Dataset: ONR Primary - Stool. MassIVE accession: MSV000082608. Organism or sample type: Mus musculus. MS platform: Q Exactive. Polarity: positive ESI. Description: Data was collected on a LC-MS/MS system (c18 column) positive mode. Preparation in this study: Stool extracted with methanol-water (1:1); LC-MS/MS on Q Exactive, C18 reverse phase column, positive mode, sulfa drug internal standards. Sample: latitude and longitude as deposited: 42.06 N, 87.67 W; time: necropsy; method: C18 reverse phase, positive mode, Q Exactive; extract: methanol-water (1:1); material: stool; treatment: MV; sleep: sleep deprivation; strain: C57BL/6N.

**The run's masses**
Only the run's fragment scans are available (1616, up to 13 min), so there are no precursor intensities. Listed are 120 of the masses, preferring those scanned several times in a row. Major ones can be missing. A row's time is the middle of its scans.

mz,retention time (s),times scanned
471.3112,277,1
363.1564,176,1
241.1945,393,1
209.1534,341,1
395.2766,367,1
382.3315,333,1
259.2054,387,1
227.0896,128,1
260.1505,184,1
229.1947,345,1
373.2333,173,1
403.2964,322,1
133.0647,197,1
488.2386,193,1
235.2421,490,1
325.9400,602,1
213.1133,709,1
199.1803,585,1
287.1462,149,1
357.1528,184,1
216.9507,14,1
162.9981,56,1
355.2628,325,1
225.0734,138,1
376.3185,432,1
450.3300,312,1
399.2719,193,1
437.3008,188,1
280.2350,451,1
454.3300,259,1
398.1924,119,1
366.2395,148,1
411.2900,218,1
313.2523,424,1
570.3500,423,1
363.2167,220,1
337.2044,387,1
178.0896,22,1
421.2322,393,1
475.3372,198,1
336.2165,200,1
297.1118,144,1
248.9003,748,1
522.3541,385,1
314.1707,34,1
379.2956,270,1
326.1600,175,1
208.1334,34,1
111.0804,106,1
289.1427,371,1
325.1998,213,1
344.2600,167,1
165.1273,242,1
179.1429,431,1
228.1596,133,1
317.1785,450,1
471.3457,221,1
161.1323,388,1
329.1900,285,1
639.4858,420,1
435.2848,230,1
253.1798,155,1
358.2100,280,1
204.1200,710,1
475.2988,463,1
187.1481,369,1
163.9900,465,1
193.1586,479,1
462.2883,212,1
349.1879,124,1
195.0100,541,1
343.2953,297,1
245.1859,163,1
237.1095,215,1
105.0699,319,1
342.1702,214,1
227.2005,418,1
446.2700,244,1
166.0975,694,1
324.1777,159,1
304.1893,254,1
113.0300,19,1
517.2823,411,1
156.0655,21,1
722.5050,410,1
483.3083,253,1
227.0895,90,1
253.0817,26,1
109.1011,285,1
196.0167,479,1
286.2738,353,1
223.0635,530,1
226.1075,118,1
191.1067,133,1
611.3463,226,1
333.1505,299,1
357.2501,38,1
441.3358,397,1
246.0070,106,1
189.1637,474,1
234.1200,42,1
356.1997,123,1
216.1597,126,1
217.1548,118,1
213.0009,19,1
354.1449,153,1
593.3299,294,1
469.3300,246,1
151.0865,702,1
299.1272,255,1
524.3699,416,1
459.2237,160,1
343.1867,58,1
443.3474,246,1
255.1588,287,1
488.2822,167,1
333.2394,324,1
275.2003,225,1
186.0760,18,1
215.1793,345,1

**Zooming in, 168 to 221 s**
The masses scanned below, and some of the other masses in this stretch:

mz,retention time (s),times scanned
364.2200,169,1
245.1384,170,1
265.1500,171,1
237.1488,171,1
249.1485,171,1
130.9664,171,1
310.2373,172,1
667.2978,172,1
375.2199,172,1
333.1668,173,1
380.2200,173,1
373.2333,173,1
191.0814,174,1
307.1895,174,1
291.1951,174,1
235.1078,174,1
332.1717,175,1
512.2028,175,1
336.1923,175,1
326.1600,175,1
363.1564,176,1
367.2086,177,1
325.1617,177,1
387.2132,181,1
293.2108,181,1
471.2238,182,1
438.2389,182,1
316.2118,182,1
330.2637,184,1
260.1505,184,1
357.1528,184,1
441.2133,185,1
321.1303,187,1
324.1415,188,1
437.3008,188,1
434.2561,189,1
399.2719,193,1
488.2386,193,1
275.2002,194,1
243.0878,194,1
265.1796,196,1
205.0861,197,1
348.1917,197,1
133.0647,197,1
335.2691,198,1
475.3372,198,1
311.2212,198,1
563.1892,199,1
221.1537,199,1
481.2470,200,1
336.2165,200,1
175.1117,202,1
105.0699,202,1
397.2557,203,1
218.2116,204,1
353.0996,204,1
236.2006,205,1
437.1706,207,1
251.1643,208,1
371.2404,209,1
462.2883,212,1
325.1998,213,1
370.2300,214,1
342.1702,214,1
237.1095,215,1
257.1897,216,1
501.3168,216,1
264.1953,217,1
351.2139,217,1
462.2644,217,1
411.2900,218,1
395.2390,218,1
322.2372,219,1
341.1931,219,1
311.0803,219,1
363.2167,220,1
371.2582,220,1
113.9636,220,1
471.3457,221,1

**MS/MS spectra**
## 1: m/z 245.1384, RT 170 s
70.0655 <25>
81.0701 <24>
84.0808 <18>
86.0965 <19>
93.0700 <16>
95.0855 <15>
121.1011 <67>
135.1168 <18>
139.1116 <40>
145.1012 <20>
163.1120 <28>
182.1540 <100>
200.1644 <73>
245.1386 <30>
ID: Small ions: 139.1116 C9H15O+, 135.1168 C10H15+, 121.1011 C9H13+, 95.0855 C7H11+, 93.0700 C7H9+, 86.0965 C5H12N+, 84.0808 C5H10N+, 81.0701 C6H9+, 70.0655 C4H8N+. Often a marker: 86.0965 (leucine or isoleucine immonium), 84.0808 (lysine or pipecolate immonium), 70.0655 (proline immonium); isomers are possible.

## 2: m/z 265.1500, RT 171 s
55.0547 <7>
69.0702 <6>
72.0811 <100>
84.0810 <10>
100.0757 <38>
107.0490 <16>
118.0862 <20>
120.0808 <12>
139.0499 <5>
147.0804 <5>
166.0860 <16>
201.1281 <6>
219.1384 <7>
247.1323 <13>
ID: Small ions: 120.0808 C8H10N+, 118.0862 C5H12NO2+, 100.0757 C5H10NO+, 84.0810 C5H10N+, 72.0811 C4H10N+, 55.0547 C4H7+. Formula candidates: C9H21N4O5+ 0.15.

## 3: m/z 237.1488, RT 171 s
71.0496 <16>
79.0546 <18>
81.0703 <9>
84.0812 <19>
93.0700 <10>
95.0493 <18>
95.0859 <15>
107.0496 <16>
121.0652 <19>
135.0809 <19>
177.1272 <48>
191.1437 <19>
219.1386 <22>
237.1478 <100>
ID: Mass differences fit H2O to 219.1386, CH2O2 to 191.1437, C2H4O2 to 177.1272. Small ions: 135.0809 C9H11O+, 121.0652 C8H9O+, 107.0496 C7H7O+, 95.0859 C7H11+, 95.0493 C6H7O+, 93.0700 C7H9+, 84.0812 C5H10N+, 81.0703 C6H9+, 79.0546 C6H7+, 71.0496 C4H7O+. Often a marker: 84.0812 (lysine or pipecolate immonium); isomers are possible.

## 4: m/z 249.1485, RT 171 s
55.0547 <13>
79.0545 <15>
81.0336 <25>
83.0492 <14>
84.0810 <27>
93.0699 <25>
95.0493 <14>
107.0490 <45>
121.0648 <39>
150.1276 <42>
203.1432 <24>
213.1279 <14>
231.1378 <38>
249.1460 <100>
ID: Mass differences fit H2O to 231.1378, 2 H2O to 213.1279, CH2O2 to 203.1432. Small ions: 121.0648 C8H9O+, 107.0490 C7H7O+, 95.0493 C6H7O+, 93.0699 C7H9+, 84.0810 C5H10N+, 83.0492 C5H7O+, 81.0336 C5H5O+, 79.0545 C6H7+, 55.0547 C4H7+. Often a marker: 84.0810 (lysine or pipecolate immonium); isomers are possible.

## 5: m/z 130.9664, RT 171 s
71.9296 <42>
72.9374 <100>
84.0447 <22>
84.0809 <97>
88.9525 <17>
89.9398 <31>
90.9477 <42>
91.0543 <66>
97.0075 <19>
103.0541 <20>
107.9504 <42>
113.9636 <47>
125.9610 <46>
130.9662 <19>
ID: Likely inorganic or metal-containing ion. Confidence 0.80.

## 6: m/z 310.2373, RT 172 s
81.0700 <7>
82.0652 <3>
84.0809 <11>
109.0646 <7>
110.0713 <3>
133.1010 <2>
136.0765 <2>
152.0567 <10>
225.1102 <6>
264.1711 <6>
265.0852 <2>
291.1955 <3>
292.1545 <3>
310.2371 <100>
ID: Ion formula probably C18H32NO3+. Confidence 0.80.
Peak formulas, by exact mass:
310.2371 precursor
264.1711 C16H24O3+•
136.0765 C8H10NO+
133.1010 C10H13+
109.0646 C7H9O+
84.0809 C5H10N+
82.0652 C5H8N+
81.0700 C6H9+
Ranked candidates:
COC1C=CCCCCCN(C(C)=O)CC(C)=CC(C)C1O as [M+H]+, p=7%
17beta-Hydroxy-2-oxa-5alpha-androstan-3-one, CC12CCC3C(CCC4CC(=O)OCC43C)C1CCC2O as [M+NH4]+, p=3%
other, p=90%

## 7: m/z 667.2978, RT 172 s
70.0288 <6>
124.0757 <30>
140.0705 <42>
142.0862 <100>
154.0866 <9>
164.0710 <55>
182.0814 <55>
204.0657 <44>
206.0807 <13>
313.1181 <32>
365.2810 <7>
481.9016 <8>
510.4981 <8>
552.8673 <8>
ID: Small ions: 154.0866 C8H12NO2+, 142.0862 C7H12NO2+, 140.0705 C7H10NO2+, 124.0757 C7H10NO+, 70.0288 C3H4NO+. Formula candidates: C37H44N2NaO8+ 0.18.

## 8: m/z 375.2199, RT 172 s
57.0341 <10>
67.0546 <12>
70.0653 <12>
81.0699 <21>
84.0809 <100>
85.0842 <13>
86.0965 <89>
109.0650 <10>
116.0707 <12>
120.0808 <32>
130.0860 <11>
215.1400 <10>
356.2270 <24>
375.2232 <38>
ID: Small ions: 130.0860 C6H12NO2+, 120.0808 C8H10N+, 116.0707 C5H10NO2+, 109.0650 C7H9O+, 86.0965 C5H12N+, 84.0809 C5H10N+, 81.0699 C6H9+, 70.0653 C4H8N+, 67.0546 C5H7+, 57.0341 C3H5O+. Often a marker: 120.0808 (phenylalanine immonium), 86.0965 (leucine or isoleucine immonium), 84.0809 (lysine or pipecolate immonium); isomers are possible.

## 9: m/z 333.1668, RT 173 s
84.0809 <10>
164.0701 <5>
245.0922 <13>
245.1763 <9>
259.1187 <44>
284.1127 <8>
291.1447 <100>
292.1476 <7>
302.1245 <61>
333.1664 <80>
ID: Ion formula probably C15H21N6O3+. This scan alone may not settle the call. Confidence 0.69.
Peak formulas, by exact mass:
333.1664 precursor
302.1245 C14H16N5O3+
291.1447 C14H19N4O3+
259.1187 C13H15N4O2+
245.1763 C14H21N4+
245.0922 C13H13N2O3+
164.0701 C9H10NO2+
84.0809 C5H10N+

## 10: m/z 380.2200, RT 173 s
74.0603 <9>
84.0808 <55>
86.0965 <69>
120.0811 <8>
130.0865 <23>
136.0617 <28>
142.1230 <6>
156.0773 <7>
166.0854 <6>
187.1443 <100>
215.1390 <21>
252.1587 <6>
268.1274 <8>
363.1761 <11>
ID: Tentatively Thr-Ile-Phe, CCC(C)C(NC(=O)C(N)C(C)O)C(=O)NC(Cc1ccccc1)C(=O)O or a related isomer (C19H29N3O5, [M+H]+). Confidence 0.52. Likely class: Polypeptides.
Peak formulas, by exact mass:
252.1587 C14H22NO3+
215.1390 C10H19N2O3+
187.1443 C9H19N2O2+
166.0854 C9H12NO2+
156.0773 C6H10N3O2+
142.1230 C8H16NO+
130.0865 C6H12NO2+
120.0811 C8H10N+
86.0965 C5H12N+
84.0808 C5H10N+
74.0603 C3H8NO+
Ranked candidates for C19H29N3O5 [M+H]+:
Thr-Ile-Phe, CCC(C)C(NC(=O)C(N)C(C)O)C(=O)NC(Cc1ccccc1)C(=O)O, p=44%
Thr-Leu-Phe, CC(C)CC(NC(=O)C(N)C(C)O)C(=O)NC(Cc1ccccc1)C(=O)O, p=7%
other, p=49%

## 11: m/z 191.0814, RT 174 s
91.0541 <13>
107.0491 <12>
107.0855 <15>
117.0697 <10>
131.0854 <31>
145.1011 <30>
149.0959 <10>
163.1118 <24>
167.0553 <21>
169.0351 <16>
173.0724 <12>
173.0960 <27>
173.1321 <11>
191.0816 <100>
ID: Ion formula probably C10H11N2O2+. This scan alone may not settle the call.

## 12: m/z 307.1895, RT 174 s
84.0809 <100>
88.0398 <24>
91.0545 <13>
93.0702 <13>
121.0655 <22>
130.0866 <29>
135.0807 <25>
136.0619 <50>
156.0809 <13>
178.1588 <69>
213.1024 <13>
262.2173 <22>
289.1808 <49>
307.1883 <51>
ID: Small ions: 156.0809 C11H10N+, 136.0619 C5H6N5+, 135.0807 C9H11O+, 130.0866 C6H12NO2+, 121.0655 C8H9O+, 93.0702 C7H9+, 91.0545 C7H7+, 88.0398 C3H6NO2+, 84.0809 C5H10N+. Often a marker: 136.0619 (protonated adenine), 84.0809 (lysine or pipecolate immonium); isomers are possible.

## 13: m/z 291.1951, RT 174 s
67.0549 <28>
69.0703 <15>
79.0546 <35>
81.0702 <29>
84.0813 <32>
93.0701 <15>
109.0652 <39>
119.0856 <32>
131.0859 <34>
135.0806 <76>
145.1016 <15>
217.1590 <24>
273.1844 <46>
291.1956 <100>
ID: Mass differences fit H2O to 273.1844. Small ions: 145.1016 C11H13+, 135.0806 C9H11O+, 131.0859 C10H11+, 119.0856 C9H11+, 109.0652 C7H9O+, 93.0701 C7H9+, 84.0813 C5H10N+, 81.0702 C6H9+, 79.0546 C6H7+, 69.0703 C5H9+. Often a marker: 84.0813 (lysine or pipecolate immonium); isomers are possible.

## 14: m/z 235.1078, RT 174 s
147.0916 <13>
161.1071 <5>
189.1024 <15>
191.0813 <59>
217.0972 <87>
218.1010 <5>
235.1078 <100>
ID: [M+H]+ of C12H14N2O3; best candidate, uncertain: 4-(2-hydroxyethyl)-6,7-dimethyl-1H-quinoxaline-2,3-dione, Cc1cc2[nH]c(=O)c(=O)n(CCO)c2cc1C. Confidence 0.56.
Peak formulas, by exact mass:
235.1078 precursor
217.0972 C12H13N2O2+
191.0813 C10H11N2O2+
189.1024 C11H13N2O+
161.1071 C10H13N2+
147.0916 C9H11N2+
Ranked candidates for C12H14N2O3 [M+H]+:
4-(2-hydroxyethyl)-6,7-dimethyl-1H-quinoxaline-2,3-dione, Cc1cc2[nH]c(=O)c(=O)n(CCO)c2cc1C, p=56%
other, p=44%

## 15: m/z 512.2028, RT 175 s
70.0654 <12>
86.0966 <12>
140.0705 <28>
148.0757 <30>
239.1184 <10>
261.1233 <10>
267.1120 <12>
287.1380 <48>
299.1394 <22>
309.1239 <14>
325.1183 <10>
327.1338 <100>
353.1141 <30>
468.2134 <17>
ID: Ion formula probably C26H30N3O8+. Confidence 0.75.
Peak formulas, by exact mass:
468.2134 C25H30N3O6+
353.1141 C19H17N2O5+
327.1338 C18H19N2O4+
325.1183 C18H17N2O4+
309.1239 C18H17N2O3+
299.1394 C17H19N2O3+
287.1380 C16H19N2O3+
267.1120 C16H15N2O2+
261.1233 C14H17N2O3+
239.1184 C15H15N2O+
148.0757 C9H10NO+
140.0705 C7H10NO2+
86.0966 C5H12N+
70.0654 C4H8N+

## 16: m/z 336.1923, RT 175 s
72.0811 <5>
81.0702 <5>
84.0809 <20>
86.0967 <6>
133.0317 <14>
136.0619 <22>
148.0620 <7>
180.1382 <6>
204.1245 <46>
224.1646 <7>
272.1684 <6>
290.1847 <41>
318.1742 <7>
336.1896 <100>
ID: Small ions: 148.0620 C6H6N5+, 136.0619 C5H6N5+, 86.0967 C5H12N+, 84.0809 C5H10N+, 81.0702 C6H9+, 72.0811 C4H10N+. Often a marker: 136.0619 (protonated adenine), 84.0809 (lysine or pipecolate immonium); isomers are possible.

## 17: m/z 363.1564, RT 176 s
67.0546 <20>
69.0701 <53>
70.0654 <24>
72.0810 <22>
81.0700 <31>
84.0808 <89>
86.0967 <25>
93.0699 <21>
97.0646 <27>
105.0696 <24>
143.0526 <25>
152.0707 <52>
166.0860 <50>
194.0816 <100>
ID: Ion C18H23N2O6+, likely [M+H]+ of C18H22N2O6; structure open. This scan alone may not settle the call. Confidence 0.78.
Peak formulas, by exact mass:
194.0816 C10H12NO3+
166.0860 C9H12NO2+
152.0707 C8H10NO2+
105.0696 C8H9+
97.0646 C6H9O+
93.0699 C7H9+
86.0967 C5H12N+
84.0808 C5H10N+
81.0700 C6H9+
72.0810 C4H10N+
70.0654 C4H8N+
69.0701 C5H9+
67.0546 C5H7+

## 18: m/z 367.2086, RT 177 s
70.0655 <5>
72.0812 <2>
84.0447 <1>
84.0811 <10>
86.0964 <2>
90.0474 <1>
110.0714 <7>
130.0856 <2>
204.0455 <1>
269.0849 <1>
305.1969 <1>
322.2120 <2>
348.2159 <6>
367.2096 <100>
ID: Small ions: 110.0714 C5H8N3+, 86.0964 C5H12N+, 84.0811 C5H10N+, 84.0447 C4H6NO+, 72.0812 C4H10N+, 70.0655 C4H8N+. Often a marker: 110.0714 (histidine immonium), 86.0964 (leucine or isoleucine immonium), 84.0811 (lysine or pipecolate immonium); isomers are possible.

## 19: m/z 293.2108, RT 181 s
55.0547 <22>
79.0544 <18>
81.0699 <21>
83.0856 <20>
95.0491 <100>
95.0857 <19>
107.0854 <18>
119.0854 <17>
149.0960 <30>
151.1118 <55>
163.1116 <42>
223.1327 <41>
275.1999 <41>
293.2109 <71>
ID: Lipid FA 18:3;O2 (C18H30O4, [M+H-H2O]+), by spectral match.
Peak formulas, by exact mass:
293.2109 precursor
275.1999 C18H27O2+
223.1327 C13H19O3+
163.1116 C11H15O+
149.0960 C10H13O+
119.0854 C9H11+
107.0854 C8H11+
95.0857 C7H11+
95.0491 C6H7O+
83.0856 C6H11+
81.0699 C6H9+
79.0544 C6H7+
55.0547 C4H7+

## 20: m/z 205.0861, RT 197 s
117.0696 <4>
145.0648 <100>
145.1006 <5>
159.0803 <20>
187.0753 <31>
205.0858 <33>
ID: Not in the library, but it fragments like 7,8-dihydroxy-3,5,7-trimethyl-8H-isochromen-6-one (CC1=CC2=C(C)C(=O)C(C)(O)C(O)C2=CO1) offset by -18.0106 = -H2O. Ion formula C12H13O3+. Treat the relationship as a lead only.
Peak formulas, by exact mass:
205.0858 precursor
187.0753 C12H11O2+
159.0803 C11H11O+
145.0648 C10H9O+
117.0696 C9H9+

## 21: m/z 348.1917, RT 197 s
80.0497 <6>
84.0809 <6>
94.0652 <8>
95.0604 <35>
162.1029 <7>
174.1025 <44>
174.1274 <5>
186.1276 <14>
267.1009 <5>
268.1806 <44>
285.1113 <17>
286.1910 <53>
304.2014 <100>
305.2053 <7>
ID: Formula only (level 4): C18H25N3O4, [M+H]+.
Peak formulas, by exact mass:
304.2014 C17H26N3O2+
286.1910 C17H24N3O+
268.1806 C17H22N3+
186.1276 C13H16N+
174.1274 C12H16N+
174.1025 C10H12N3+
162.1029 C9H12N3+
95.0604 C5H7N2+
94.0652 C6H8N+
84.0809 C5H10N+
80.0497 C5H6N+

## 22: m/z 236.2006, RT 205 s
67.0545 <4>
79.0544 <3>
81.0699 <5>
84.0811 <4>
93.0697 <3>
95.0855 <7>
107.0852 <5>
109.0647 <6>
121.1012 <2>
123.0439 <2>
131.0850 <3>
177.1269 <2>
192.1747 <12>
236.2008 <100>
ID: Composition C15H26NO+; not identified further. Confidence 0.99.
Peak formulas, by exact mass:
236.2008 precursor
192.1747 C13H22N+
177.1269 C12H17O+
121.1012 C9H13+
109.0647 C7H9O+
107.0852 C8H11+
95.0855 C7H11+
93.0697 C7H9+
84.0811 C5H10N+
81.0699 C6H9+
79.0544 C6H7+
67.0545 C5H7+

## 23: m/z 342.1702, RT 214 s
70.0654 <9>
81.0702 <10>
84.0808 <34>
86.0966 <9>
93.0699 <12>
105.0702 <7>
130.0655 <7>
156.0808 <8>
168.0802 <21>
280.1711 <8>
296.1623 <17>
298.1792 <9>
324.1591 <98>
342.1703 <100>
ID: Composition C20H24NO4+; not identified further. Confidence 0.99.
Peak formulas, by exact mass:
342.1703 precursor
324.1591 C20H22NO3+
298.1792 C19H24NO2+
168.0802 C12H10N+
156.0808 C11H10N+
130.0655 C9H8N+
105.0702 C8H9+
93.0699 C7H9+
86.0966 C5H12N+
84.0808 C5H10N+
81.0702 C6H9+
70.0654 C4H8N+

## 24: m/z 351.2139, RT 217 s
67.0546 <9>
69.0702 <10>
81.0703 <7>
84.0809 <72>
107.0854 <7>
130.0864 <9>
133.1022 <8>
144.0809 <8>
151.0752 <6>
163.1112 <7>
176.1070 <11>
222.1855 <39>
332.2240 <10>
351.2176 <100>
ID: Small ions: 144.0809 C10H10N+, 130.0864 C6H12NO2+, 107.0854 C8H11+, 84.0809 C5H10N+, 81.0703 C6H9+, 69.0702 C5H9+, 67.0546 C5H7+. Often a marker: 84.0809 (lysine or pipecolate immonium); isomers are possible.

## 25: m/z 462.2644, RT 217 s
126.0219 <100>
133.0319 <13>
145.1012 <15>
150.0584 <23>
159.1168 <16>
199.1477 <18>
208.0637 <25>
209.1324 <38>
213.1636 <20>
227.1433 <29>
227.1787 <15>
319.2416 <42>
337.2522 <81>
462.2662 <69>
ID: Ion formula probably C26H40NO4S+. Confidence 0.64.
Peak formulas, by exact mass:
462.2662 precursor
337.2522 C24H33O+
319.2416 C24H31+
227.1787 C17H23+
227.1433 C16H19O+
213.1636 C16H21+
209.1324 C16H17+
208.0637 C7H14NO4S+
199.1477 C15H19+
159.1168 C12H15+
150.0584 C5H12NO2S+
145.1012 C11H13+
133.0319 C5H9O2S+
126.0219 C2H8NO3S+

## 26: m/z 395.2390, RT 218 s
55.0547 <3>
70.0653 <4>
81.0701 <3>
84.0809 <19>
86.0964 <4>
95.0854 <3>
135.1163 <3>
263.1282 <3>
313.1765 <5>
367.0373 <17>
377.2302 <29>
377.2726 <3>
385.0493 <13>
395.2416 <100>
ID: Small ions: 135.1163 C10H15+, 95.0854 C7H11+, 86.0964 C5H12N+, 84.0809 C5H10N+, 81.0701 C6H9+, 70.0653 C4H8N+, 55.0547 C4H7+. Often a marker: 84.0809 (lysine or pipecolate immonium); isomers are possible.

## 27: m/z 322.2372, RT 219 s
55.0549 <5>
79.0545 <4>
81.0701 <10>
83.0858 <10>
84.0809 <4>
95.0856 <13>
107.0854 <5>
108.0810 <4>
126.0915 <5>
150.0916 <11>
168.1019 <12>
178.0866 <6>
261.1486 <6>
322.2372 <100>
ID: Ion C19H32NO3+, likely [M+H]+ of C19H31NO3; structure open. Confidence 0.82.
Peak formulas, by exact mass:
322.2372 precursor
178.0866 C10H12NO2+
168.1019 C9H14NO2+
150.0916 C9H12NO+
126.0915 C7H12NO+
108.0810 C7H10N+
107.0854 C8H11+
95.0856 C7H11+
84.0809 C5H10N+
83.0858 C6H11+
81.0701 C6H9+
79.0545 C6H7+
55.0549 C4H7+
Ranked candidates for C19H31NO3 [M+H]+:
CCC(=O)C1=CN(CC(C)C)C(C(C)=CC(C)C)C(C)(O)C1=O (in silico), p=12%
other, p=88%

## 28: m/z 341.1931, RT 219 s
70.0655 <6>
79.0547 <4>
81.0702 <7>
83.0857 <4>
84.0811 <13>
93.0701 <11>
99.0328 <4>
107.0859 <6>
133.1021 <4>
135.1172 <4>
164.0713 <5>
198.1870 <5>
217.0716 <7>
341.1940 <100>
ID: Small ions: 135.1172 C10H15+, 107.0859 C8H11+, 93.0701 C7H9+, 84.0811 C5H10N+, 83.0857 C6H11+, 81.0702 C6H9+, 79.0547 C6H7+, 70.0655 C4H8N+. Often a marker: 84.0811 (lysine or pipecolate immonium), 70.0655 (proline immonium); isomers are possible.

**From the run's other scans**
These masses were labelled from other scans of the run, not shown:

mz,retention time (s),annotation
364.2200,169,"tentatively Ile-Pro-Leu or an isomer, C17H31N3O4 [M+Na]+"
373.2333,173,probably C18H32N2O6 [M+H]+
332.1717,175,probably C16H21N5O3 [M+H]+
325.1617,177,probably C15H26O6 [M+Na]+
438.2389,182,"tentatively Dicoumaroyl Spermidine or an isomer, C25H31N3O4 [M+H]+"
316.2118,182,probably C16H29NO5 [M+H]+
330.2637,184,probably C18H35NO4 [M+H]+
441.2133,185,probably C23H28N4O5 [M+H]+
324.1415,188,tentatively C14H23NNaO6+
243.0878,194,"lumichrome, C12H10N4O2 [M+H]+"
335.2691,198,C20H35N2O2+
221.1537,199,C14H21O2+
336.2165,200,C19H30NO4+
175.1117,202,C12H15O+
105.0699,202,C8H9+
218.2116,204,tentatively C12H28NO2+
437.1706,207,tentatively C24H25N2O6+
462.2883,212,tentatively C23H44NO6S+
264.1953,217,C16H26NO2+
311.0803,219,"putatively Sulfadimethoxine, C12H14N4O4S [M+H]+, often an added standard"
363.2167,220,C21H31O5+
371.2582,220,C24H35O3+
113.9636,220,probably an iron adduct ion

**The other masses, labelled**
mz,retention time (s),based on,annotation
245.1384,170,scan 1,unknown
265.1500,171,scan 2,unknown
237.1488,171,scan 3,unknown
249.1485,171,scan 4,unknown
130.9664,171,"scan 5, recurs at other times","probably an inorganic or metal-containing ion (perhaps background, or a peak's tail)"
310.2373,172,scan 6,tentatively C18H32NO3+
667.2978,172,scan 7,unknown
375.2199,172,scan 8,unknown
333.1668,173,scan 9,tentatively C15H21N6O3+
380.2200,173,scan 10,"tentatively Thr-Ile-Phe or an isomer, C19H29N3O5 [M+H]+"
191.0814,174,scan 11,tentatively C10H11N2O2+
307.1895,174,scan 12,unknown
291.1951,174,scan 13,unknown
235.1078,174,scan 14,"tentatively 4-(2-hydroxyethyl)-6,7-dimethyl-1H-quinoxaline-2,3-dione, C12H14N2O3 [M+H]+"
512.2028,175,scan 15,tentatively C26H30N3O8+
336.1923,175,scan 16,unknown
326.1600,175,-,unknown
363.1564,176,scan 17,probably C18H22N2O6 [M+H]+
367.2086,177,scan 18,unknown
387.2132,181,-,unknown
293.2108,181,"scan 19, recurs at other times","putatively FA 18:3;O2, C18H30O4 [M+H-H2O]+ (perhaps background, or a peak's tail)"
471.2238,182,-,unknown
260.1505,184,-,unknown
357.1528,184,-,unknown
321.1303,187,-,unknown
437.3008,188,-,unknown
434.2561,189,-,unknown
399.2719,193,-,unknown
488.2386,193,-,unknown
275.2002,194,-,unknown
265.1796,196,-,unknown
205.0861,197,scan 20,C12H13O3+
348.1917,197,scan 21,probably C18H25N3O4 [M+H]+
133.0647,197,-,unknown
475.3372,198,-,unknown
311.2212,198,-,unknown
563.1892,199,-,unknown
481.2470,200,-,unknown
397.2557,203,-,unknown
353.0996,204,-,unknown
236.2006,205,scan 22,C15H26NO+
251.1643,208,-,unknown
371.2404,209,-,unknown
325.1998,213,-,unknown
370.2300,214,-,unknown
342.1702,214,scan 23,C20H24NO4+
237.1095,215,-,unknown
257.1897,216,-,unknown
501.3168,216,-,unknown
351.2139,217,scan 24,unknown
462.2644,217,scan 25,tentatively C26H40NO4S+
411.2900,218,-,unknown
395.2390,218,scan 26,unknown
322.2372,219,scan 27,probably C19H31NO3 [M+H]+
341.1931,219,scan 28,unknown
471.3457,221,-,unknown